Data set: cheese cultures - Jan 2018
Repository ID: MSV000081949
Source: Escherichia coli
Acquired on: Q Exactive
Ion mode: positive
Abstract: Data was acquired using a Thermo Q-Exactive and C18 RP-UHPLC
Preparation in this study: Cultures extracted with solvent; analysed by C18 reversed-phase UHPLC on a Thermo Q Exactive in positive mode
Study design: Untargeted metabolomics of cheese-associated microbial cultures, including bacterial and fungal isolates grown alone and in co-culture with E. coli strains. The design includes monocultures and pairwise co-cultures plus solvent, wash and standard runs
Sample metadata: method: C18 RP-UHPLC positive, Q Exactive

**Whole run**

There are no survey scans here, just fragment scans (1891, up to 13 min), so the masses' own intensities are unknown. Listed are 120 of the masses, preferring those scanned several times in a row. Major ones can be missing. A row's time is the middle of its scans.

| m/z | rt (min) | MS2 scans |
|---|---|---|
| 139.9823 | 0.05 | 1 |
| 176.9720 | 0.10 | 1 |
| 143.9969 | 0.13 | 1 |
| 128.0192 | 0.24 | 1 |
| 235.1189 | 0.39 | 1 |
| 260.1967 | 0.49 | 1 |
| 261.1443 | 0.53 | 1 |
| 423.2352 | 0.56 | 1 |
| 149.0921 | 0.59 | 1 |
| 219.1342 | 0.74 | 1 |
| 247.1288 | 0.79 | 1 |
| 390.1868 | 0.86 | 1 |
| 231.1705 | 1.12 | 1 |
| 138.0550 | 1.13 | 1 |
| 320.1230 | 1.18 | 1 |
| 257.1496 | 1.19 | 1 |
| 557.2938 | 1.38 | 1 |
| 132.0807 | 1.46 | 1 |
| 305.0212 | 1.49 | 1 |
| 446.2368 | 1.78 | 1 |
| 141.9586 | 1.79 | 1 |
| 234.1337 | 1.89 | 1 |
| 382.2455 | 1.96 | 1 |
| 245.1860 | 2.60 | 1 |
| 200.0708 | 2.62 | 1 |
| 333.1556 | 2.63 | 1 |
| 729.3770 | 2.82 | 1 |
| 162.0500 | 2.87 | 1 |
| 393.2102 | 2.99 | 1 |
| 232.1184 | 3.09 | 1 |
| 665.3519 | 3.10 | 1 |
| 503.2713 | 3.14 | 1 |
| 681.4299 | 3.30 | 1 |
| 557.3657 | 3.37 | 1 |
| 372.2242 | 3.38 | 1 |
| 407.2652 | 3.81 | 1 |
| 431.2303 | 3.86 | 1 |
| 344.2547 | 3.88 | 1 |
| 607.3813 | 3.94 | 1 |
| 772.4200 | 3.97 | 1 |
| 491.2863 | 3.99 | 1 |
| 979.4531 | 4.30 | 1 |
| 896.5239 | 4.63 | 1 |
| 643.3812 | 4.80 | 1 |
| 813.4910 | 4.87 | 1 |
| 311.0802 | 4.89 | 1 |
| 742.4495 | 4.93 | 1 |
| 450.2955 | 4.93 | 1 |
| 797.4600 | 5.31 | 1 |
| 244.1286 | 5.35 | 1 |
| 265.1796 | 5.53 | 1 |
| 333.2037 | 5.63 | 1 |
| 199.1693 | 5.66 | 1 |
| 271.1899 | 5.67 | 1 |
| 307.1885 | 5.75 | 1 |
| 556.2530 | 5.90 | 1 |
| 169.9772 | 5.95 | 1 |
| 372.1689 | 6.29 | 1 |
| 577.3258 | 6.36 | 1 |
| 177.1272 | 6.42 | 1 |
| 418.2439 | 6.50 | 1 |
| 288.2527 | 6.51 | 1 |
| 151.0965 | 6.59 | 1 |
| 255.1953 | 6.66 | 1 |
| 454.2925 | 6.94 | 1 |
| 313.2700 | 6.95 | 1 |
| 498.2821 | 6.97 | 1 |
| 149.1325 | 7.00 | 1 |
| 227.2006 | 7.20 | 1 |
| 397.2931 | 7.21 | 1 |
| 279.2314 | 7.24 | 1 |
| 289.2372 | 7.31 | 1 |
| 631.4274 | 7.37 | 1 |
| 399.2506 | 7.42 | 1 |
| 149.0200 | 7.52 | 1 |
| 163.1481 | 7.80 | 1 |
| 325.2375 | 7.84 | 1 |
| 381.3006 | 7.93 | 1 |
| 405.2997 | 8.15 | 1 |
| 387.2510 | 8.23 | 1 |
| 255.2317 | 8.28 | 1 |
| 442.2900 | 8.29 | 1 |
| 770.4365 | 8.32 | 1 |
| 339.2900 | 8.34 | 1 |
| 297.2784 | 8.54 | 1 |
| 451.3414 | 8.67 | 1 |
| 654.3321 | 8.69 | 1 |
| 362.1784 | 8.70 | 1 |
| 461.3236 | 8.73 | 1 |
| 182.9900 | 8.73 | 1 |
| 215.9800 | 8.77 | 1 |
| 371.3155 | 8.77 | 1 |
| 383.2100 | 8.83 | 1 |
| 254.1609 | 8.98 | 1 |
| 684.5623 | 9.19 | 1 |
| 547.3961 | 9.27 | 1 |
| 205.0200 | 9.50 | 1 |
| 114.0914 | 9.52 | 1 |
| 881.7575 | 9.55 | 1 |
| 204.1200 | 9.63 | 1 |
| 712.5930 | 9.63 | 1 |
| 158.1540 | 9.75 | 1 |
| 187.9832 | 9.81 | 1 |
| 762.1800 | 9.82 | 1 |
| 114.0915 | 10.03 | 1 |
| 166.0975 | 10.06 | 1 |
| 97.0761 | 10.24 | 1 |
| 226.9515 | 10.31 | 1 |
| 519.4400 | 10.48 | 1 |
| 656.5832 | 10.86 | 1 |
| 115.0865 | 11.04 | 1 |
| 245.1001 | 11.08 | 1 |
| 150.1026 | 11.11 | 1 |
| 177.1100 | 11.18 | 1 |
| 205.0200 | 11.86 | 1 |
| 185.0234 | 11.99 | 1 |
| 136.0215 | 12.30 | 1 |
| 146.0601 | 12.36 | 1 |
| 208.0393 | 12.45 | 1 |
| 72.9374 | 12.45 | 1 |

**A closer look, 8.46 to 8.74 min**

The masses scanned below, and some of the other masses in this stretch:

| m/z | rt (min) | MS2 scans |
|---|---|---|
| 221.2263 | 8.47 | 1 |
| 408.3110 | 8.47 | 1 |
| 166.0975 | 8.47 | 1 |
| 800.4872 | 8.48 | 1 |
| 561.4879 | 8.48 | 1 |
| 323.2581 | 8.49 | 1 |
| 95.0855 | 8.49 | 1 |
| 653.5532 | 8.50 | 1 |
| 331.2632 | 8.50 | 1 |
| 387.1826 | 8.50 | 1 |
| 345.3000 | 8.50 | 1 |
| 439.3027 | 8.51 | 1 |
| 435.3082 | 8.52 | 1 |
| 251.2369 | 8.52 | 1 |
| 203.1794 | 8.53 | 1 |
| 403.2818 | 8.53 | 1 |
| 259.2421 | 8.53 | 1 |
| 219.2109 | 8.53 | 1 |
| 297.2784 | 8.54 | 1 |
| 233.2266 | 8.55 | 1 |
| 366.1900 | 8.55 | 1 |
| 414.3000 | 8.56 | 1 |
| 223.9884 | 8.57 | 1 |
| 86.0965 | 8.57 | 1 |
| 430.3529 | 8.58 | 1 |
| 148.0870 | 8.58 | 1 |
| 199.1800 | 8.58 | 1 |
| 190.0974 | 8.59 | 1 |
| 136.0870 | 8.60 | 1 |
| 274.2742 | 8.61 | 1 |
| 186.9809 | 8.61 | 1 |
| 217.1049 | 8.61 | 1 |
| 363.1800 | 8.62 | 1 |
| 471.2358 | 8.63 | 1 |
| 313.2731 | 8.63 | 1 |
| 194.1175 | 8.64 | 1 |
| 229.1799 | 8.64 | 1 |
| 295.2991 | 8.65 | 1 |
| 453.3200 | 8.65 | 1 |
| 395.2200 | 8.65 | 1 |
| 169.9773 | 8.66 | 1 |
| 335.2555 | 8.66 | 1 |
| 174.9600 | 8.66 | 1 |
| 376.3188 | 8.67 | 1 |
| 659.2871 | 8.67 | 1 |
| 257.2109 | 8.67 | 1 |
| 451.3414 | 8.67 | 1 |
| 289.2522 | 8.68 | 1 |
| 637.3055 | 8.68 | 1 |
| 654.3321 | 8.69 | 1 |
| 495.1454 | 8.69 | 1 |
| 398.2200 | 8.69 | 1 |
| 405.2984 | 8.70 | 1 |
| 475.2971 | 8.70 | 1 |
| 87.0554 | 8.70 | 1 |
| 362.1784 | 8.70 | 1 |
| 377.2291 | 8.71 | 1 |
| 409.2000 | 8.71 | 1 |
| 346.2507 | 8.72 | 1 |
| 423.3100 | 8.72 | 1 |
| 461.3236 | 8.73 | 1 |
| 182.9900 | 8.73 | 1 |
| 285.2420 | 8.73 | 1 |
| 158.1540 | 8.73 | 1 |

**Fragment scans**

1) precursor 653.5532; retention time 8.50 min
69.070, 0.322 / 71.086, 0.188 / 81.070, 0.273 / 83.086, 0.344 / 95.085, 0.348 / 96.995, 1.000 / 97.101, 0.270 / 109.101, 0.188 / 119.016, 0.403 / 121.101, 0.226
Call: By mass alone: 121.101 C9H13+, 109.101 C8H13+, 97.101 C7H13+, 95.085 C7H11+, 83.086 C6H11+, 81.070 C6H9+, 71.086 C5H11+, 69.070 C5H9+.

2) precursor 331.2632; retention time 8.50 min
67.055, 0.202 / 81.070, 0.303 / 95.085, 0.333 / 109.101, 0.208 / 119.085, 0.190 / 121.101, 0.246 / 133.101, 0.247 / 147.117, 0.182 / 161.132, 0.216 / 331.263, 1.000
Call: Tentatively the lipid FA 22:4;O (C22H36O3, [M+H-H2O]+).
Peak formulas, by exact mass: 67.055 C5H7+; 81.070 C6H9+; 95.085 C7H11+; 109.101 C8H13+; 119.085 C9H11+; 121.101 C9H13+; 133.101 C10H13+; 147.117 C11H15+; 161.132 C12H17+; 331.263 precursor

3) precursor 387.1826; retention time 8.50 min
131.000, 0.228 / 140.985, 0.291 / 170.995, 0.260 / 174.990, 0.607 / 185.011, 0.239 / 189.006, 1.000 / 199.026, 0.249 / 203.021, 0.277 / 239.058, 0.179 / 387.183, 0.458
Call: Likely metal adduct ion.

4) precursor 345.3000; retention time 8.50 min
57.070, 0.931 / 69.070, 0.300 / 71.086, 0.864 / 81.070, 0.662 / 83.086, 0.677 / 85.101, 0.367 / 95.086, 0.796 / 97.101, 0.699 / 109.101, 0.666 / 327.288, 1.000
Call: Likely the lipid MG 17:0 (C20H40O4, [M+H]+).
Peak formulas, by exact mass: 57.070 C4H9+; 69.070 C5H9+; 71.086 C5H11+; 81.070 C6H9+; 83.086 C6H11+; 85.101 C6H13+; 95.086 C7H11+; 97.101 C7H13+; 109.101 C8H13+; 327.288 C20H39O3+ (loss of H2O)

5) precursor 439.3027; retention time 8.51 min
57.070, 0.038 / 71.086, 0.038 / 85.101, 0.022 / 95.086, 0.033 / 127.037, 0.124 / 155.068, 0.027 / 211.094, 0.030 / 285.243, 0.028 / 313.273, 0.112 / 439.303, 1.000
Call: Ion formula probably C23H44NaO6+.
Peak formulas, by exact mass: 57.070 C4H9+; 71.086 C5H11+; 85.101 C6H13+; 95.086 C7H11+; 127.037 C4H8NaO3+; 155.068 C6H12NaO3+; 211.094 C9H16NaO4+; 285.243 C17H33O3+; 313.273 C19H37O3+; 439.303 precursor

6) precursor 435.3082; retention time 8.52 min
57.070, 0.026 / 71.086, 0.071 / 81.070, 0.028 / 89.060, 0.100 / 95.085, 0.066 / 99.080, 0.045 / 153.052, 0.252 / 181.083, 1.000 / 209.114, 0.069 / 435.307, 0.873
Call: By mass alone: 95.085 C7H11+, 89.060 C4H9O2+, 71.086 C5H11+. Ranked ion formulas (unconfirmed): C24H44NaO5+, score 0.15.

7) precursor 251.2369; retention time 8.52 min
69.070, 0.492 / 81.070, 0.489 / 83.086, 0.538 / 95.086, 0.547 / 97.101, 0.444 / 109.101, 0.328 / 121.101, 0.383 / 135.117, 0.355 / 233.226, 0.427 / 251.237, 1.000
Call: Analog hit: FA 18:1 | [M+H-H2O]+ | delta -14.0157 | -CH2. Ion formula C17H31O+.
Peak formulas, by exact mass: 69.070 C5H9+; 81.070 C6H9+; 83.086 C6H11+; 95.086 C7H11+; 97.101 C7H13+; 109.101 C8H13+; 121.101 C9H13+; 135.117 C10H15+; 233.226 C17H29+ (loss of H2O); 251.237 precursor

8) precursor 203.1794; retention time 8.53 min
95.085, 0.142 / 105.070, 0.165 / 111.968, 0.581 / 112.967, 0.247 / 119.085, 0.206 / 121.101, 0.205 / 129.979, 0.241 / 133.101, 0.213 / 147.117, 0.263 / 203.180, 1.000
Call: Composition C15H23+; not identified further.
Peak formulas, by exact mass: 95.085 C7H11+; 105.070 C8H9+ (loss of C7H14); 119.085 C9H11+ (loss of C6H12); 121.101 C9H13+ (loss of C6H10); 133.101 C10H13+ (loss of C5H10); 147.117 C11H15+ (loss of C4H8); 203.180 precursor

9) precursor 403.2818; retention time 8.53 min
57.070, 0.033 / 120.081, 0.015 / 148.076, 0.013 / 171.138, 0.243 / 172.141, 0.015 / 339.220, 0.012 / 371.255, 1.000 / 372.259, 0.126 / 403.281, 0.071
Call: Precursor loses CH4O to 371.255. By mass alone: 171.138 C10H19O2+. Ranked ion formulas (unconfirmed): C23H40NaO4+, score 0.10.

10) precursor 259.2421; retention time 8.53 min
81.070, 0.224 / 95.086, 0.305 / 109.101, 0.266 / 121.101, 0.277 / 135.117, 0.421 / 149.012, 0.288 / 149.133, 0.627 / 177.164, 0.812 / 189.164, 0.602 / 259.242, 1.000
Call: Composition C19H31+; not identified further.
Peak formulas, by exact mass: 81.070 C6H9+; 95.086 C7H11+; 109.101 C8H13+; 121.101 C9H13+; 135.117 C10H15+; 149.133 C11H17+; 177.164 C13H21+ (loss of C6H10); 189.164 C14H21+ (loss of C5H10); 259.242 precursor

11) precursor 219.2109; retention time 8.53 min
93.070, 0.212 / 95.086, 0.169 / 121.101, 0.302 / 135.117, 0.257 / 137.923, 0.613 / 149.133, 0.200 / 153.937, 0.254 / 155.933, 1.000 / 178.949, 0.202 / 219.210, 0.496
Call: Composition C16H27+; not identified further. Some main peaks are unassigned, so the spectrum may be mixed.

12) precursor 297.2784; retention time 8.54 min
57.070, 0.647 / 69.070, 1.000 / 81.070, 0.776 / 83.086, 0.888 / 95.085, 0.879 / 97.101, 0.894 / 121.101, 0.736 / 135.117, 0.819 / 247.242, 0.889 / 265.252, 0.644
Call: Tentatively the lipid FA 18:1 methyl ester (C19H36O2, [M+H]+).
Peak formulas, by exact mass: 57.070 C4H9+; 69.070 C5H9+; 81.070 C6H9+; 83.086 C6H11+; 95.085 C7H11+; 97.101 C7H13+; 121.101 C9H13+; 135.117 C10H15+; 247.242 C18H31+; 265.252 C18H33O+ (loss of CH4O)

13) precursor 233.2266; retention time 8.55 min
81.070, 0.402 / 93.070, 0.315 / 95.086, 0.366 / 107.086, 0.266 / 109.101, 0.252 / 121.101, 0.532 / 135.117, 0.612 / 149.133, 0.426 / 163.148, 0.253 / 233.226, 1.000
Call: Composition C17H29+; not identified further.
Peak formulas, by exact mass: 81.070 C6H9+; 93.070 C7H9+; 95.086 C7H11+; 107.086 C8H11+; 109.101 C8H13+; 121.101 C9H13+; 135.117 C10H15+ (loss of C7H14); 149.133 C11H17+ (loss of C6H12); 163.148 C12H19+ (loss of C5H10); 233.226 precursor

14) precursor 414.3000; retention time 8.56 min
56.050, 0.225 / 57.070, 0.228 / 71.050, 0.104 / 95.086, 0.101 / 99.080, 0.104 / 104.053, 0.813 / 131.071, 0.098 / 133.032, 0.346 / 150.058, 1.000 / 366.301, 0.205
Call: By mass alone: 131.071 C6H11O3+, 99.080 C6H11O+, 95.086 C7H11+, 71.050 C4H7O+, 57.070 C4H9+, 56.050 C3H6N+.

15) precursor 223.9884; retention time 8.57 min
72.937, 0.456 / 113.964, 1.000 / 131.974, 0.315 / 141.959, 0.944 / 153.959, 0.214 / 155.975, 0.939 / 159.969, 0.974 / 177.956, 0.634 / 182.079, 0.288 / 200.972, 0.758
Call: Likely inorganic or metal-containing ion.

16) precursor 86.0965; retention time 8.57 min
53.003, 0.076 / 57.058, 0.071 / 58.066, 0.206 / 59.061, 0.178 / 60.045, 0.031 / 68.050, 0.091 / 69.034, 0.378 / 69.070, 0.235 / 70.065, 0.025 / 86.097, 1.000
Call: C5H12N+; most likely C5H11N as [M+H]+. No structure assigned.

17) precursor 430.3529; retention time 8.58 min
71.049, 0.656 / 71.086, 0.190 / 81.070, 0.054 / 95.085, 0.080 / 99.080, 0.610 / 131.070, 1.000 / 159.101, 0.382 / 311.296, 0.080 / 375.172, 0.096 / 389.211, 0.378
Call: The ion is best explained as C24H48NO5+.
Peak formulas, by exact mass: 71.049 C4H7O+; 71.086 C5H11+; 81.070 C6H9+; 95.085 C7H11+; 99.080 C6H11O+; 131.070 C6H11O3+; 159.101 C8H15O3+

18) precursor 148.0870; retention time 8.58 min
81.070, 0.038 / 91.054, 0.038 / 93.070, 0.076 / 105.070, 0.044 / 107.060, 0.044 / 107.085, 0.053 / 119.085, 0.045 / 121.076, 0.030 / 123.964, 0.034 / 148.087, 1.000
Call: Composition C8H10N3+; not identified further.

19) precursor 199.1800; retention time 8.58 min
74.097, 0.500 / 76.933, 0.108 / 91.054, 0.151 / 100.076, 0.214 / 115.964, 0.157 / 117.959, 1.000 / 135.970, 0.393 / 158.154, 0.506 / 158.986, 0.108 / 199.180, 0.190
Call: Ion formula probably C11H23N2O+. Some main peaks are unassigned, so the spectrum may be mixed.

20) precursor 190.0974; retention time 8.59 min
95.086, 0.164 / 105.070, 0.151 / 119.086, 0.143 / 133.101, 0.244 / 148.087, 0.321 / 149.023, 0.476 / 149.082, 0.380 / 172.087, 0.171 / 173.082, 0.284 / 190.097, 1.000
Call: Composition C10H12N3O+; not identified further. This scan alone may not settle the call.

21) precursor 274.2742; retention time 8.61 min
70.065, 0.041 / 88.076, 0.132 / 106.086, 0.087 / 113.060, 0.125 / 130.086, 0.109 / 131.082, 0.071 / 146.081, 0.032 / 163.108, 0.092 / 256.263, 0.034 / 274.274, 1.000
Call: Composition C16H36NO2+; not identified further.

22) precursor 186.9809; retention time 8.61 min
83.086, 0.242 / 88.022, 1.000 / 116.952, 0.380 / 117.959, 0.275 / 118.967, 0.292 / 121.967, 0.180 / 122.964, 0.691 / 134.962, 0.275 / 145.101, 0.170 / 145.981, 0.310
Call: Likely inorganic or metal-containing ion.

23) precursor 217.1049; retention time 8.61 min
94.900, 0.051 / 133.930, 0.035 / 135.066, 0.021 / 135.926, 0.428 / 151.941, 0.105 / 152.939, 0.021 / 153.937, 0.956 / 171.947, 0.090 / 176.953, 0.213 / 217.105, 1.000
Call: Likely inorganic or metal-containing ion.

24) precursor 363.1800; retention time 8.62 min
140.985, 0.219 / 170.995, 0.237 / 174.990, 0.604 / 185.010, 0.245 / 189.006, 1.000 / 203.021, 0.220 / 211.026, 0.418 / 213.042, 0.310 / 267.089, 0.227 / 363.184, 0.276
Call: Likely metal adduct ion.

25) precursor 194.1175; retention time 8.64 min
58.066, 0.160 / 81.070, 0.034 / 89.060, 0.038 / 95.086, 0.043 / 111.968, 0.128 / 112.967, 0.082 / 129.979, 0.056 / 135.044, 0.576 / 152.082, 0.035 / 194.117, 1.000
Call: C11H16NO2+; most likely C11H16NO2 as [M]+. No structure assigned.
Ranked candidates for C11H16NO2 [M]+: (4-carboxyphenyl)methyl-trimethylazanium, C[N+](C)(C)Cc1ccc(C(=O)O)cc1: 0.42; other: 0.58
Peak formulas, by exact mass: 58.066 C3H8N+; 81.070 C6H9+; 95.086 C7H11+ (loss of C4H5NO2); 135.044 C8H7O2+ (loss of C3H9N); 194.117 precursor

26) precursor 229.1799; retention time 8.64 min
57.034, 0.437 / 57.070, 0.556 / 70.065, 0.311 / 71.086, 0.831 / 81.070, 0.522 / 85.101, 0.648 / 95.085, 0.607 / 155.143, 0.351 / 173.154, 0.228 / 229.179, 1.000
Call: By mass alone: 173.154 C10H21O2+, 155.143 C10H19O+, 95.085 C7H11+, 85.101 C6H13+, 81.070 C6H9+, 71.086 C5H11+, 57.070 C4H9+, 57.034 C3H5O+.

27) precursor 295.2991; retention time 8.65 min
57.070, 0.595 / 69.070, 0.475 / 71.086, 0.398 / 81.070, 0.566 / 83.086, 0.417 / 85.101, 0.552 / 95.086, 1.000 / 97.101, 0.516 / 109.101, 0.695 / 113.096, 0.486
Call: Composition C20H39O+; not identified further.
Peak formulas, by exact mass: 57.070 C4H9+; 69.070 C5H9+; 71.086 C5H11+; 81.070 C6H9+; 83.086 C6H11+; 85.101 C6H13+; 95.086 C7H11+; 97.101 C7H13+; 109.101 C8H13+; 113.096 C7H13O+

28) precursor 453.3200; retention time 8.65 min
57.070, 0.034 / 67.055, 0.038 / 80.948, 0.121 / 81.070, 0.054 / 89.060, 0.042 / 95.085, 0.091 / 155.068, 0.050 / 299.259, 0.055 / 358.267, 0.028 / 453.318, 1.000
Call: By mass alone: 95.085 C7H11+, 89.060 C4H9O2+, 81.070 C6H9+, 67.055 C5H7+, 57.070 C4H9+.

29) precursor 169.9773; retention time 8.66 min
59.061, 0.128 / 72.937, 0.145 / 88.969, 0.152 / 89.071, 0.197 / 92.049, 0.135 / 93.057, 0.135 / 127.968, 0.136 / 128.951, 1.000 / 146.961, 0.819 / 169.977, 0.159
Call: Likely inorganic or metal-containing ion.

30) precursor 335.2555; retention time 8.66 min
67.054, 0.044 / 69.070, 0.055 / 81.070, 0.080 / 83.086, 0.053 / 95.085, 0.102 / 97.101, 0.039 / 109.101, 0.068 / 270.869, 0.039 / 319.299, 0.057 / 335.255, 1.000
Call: Ion formula probably C19H36NaO3+.
Peak formulas, by exact mass: 67.054 C5H7+; 69.070 C5H9+; 81.070 C6H9+; 83.086 C6H11+; 95.085 C7H11+; 97.101 C7H13+; 109.101 C8H13+; 335.255 precursor

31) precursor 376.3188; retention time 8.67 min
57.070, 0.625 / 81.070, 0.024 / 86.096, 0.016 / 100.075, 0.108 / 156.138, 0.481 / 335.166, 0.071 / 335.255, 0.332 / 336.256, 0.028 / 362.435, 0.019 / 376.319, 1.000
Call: Ion formula probably C22H43NNaO2+. Another ion of the same compound would help confirm this.
Peak formulas, by exact mass: 57.070 C4H9+; 100.075 C5H10NO+; 156.138 C9H18NO+; 376.319 precursor

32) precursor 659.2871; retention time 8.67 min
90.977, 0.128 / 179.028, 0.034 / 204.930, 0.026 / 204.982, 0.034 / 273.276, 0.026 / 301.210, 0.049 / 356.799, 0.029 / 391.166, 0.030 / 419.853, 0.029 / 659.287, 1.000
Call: Ion formula probably C33H50NaO8P2+. Another ion of the same compound would help confirm this.

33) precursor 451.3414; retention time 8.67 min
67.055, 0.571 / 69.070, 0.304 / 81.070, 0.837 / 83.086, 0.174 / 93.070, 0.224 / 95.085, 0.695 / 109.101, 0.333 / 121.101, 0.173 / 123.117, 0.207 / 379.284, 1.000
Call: Ion formula probably C27H47O5+.
Peak formulas, by exact mass: 67.055 C5H7+; 69.070 C5H9+; 81.070 C6H9+; 83.086 C6H11+; 93.070 C7H9+; 95.085 C7H11+; 109.101 C8H13+; 121.101 C9H13+; 123.117 C9H15+; 379.284 C23H39O4+ (loss of C4H8O)

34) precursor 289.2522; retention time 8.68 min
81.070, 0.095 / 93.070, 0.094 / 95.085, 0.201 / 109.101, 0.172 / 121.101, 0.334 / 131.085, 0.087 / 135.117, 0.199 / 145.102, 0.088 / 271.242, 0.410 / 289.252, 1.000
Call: C20H33O+; most likely C20H34O2 as [M+H-H2O]+. No structure assigned. Likely class: Fatty Acyls.
Peak formulas, by exact mass: 81.070 C6H9+; 93.070 C7H9+; 95.085 C7H11+; 109.101 C8H13+; 121.101 C9H13+; 131.085 C10H11+; 135.117 C10H15+; 145.102 C11H13+; 271.242 C20H31+ (loss of H2O); 289.252 precursor

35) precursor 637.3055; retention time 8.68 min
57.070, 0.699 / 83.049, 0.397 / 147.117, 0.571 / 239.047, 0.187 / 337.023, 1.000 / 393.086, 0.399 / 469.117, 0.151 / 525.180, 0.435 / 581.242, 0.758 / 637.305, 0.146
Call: Ion formula probably C33H51O8P2+.
Ranked candidates for C33H50O8P2 [M+H]+: CC(C)(C)c1ccc(OP2(=O)OCC3(CO2)COP(=O)(Oc2ccc(C(C)(C)C)cc2C(C)(C)C)OC3)c(C(C)(C)C)c1: 0.49; other: 0.51
Peak formulas, by exact mass: 57.070 C4H9+; 83.049 C5H7O+; 147.117 C11H15+; 239.047 C11H12O4P+; 337.023 C11H15O8P2+; 393.086 C15H23O8P2+; 469.117 C21H27O8P2+; 525.180 C25H35O8P2+; 581.242 C29H43O8P2+ (loss of C4H8); 637.305 precursor

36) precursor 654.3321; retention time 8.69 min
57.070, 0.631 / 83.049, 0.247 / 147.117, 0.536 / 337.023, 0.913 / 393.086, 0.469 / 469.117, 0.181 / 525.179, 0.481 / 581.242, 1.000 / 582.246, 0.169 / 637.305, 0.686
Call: Tentatively CC(C)(C)c1ccc(OP2(=O)OCC3(CO2)COP(=O)(Oc2ccc(C(C)(C)C)cc2C(C)(C)C)OC3)c(C(C)(C)C)c1 (C33H50O8P2, [M+NH4]+).
Ranked candidates for C33H50O8P2 [M+NH4]+: CC(C)(C)c1ccc(OP2(=O)OCC3(CO2)COP(=O)(Oc2ccc(C(C)(C)C)cc2C(C)(C)C)OC3)c(C(C)(C)C)c1: 0.50; other: 0.50
Peak formulas, by exact mass: 57.070 C4H9+; 83.049 C5H7O+; 147.117 C11H15+; 337.023 C11H15O8P2+; 393.086 C15H23O8P2+; 469.117 C21H27O8P2+; 525.179 C25H35O8P2+; 581.242 C29H43O8P2+ (loss of C4H11N); 637.305 C33H51O8P2+ (loss of NH3)

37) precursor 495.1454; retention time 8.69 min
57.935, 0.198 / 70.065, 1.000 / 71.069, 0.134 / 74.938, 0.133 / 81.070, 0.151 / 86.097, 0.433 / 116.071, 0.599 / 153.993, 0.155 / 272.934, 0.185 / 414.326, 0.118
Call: By mass alone: 116.071 C5H10NO2+, 86.097 C5H12N+, 81.070 C6H9+, 70.065 C4H8N+.

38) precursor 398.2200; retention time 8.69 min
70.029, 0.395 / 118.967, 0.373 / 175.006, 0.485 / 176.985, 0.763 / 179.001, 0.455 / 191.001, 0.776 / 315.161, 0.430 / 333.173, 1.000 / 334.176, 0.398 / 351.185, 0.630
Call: By mass alone: 70.029 C3H4NO+. Ranked ion formulas (unconfirmed): C17H36NO7S+, score 0.11.

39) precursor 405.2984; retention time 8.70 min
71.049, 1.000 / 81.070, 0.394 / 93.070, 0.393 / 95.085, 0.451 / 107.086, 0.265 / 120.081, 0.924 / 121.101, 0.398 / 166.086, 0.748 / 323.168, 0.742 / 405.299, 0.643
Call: By mass alone: 121.101 C9H13+, 120.081 C8H10N+, 107.086 C8H11+, 95.085 C7H11+, 93.070 C7H9+, 81.070 C6H9+, 71.049 C4H7O+.

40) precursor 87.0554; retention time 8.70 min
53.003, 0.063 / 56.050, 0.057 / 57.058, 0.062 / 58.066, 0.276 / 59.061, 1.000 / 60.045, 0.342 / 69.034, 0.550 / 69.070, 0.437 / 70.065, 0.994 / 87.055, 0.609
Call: C3H7N2O+; most likely C3H6N2O as [M+H]+. No structure assigned.

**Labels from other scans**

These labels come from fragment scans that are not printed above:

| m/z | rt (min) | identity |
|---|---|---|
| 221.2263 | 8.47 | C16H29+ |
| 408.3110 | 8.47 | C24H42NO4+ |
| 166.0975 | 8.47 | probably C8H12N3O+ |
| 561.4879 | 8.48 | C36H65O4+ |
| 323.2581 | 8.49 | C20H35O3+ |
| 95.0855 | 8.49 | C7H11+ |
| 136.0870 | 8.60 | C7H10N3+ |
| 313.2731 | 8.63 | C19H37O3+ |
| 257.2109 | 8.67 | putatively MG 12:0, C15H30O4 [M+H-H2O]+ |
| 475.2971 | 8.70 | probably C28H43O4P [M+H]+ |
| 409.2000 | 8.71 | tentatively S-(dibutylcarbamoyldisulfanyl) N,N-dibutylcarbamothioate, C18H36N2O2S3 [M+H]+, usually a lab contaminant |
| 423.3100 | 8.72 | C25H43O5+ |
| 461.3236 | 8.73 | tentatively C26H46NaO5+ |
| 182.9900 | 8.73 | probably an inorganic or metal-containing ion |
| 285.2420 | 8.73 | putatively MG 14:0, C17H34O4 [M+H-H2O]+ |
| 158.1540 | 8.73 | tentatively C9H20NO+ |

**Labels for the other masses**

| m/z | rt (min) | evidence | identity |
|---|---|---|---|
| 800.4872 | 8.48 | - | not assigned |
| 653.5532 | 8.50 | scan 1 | not assigned |
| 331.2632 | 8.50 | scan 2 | tentatively FA 22:4;O, C22H36O3 [M+H-H2O]+ |
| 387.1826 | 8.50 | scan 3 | probably a metal adduct ion |
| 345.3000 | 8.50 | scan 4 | likely MG 17:0, C20H40O4 [M+H]+ |
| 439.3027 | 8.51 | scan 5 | tentatively C23H44NaO6+ |
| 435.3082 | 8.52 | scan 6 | not assigned |
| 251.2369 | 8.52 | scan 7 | C17H31O+ |
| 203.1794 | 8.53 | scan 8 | C15H23+ |
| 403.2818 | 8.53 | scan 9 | not assigned |
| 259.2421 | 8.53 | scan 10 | C19H31+ |
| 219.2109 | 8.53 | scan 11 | probably C16H27+ (the spectrum may be mixed) |
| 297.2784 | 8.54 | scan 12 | tentatively FA 18:1 methyl ester, C19H36O2 [M+H]+ |
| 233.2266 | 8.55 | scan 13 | C17H29+ |
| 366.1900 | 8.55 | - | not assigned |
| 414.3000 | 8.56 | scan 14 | not assigned |
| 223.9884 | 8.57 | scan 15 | probably an inorganic or metal-containing ion |
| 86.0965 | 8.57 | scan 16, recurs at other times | probably C5H11N [M+H]+ (perhaps background, or a peak's tail) |
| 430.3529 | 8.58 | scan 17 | C24H48NO5+ |
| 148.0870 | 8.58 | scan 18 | probably C8H10N3+ |
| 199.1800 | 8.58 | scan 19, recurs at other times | tentatively C11H23N2O+ (the spectrum may be mixed) (perhaps background, or a peak's tail) |
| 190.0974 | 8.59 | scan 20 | probably C10H12N3O+ |
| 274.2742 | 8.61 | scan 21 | probably C16H36NO2+ |
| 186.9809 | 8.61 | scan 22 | probably an inorganic or metal-containing ion |
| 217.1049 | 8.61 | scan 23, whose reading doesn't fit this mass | not assigned |
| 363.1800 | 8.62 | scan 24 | probably a metal adduct ion |
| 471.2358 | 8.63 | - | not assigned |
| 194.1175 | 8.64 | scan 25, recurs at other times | probably C11H16NO2 [M]+ (perhaps background, or a peak's tail) |
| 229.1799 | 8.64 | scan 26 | not assigned |
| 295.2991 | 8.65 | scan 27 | C20H39O+ |
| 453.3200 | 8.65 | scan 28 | not assigned |
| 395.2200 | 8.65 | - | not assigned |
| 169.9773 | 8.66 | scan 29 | probably an inorganic or metal-containing ion |
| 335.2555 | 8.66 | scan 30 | tentatively C19H36NaO3+ |
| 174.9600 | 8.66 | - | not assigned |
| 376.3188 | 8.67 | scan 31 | tentatively C22H43NNaO2+ |
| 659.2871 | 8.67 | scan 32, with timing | probably [M+Na]+ of the molecule that gives 654.3321 (C33H50O8P2), usually a lab contaminant |
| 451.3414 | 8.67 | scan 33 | tentatively C27H47O5+ |
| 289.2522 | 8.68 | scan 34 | probably C20H34O2 [M+H-H2O]+ |
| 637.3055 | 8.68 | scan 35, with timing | probably [M+H]+ of the molecule that gives 654.3321 (C33H50O8P2), usually a lab contaminant |
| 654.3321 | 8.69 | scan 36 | tentatively CC(C)(C)c1ccc(OP2(=O)OCC3(CO2)COP(=O)(Oc2ccc(C(C)(C)C)cc2C(C)(C)C)OC3)c(C(C)(C)C)c1, C33H50O8P2 [M+NH4]+, usually a lab contaminant |
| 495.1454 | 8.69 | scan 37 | not assigned |
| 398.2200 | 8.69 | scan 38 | not assigned |
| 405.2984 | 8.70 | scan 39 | not assigned |
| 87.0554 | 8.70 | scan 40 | probably C3H6N2O [M+H]+ |
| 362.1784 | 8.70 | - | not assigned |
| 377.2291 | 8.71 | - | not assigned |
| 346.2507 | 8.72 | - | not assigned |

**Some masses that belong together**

- At 8.69 min, 3 masses probably come from one molecule, tentatively CC(C)(C)c1ccc(OP2(=O)OCC3(CO2)COP(=O)(Oc2ccc(C(C)(C)C)cc2C(C)(C)C)OC3)c(C(C)(C)C)c1 (C33H50O8P2), usually a lab contaminant: 654.3321 [M+NH4]+, 637.3055 [M+H]+ and 659.2871 [M+Na]+.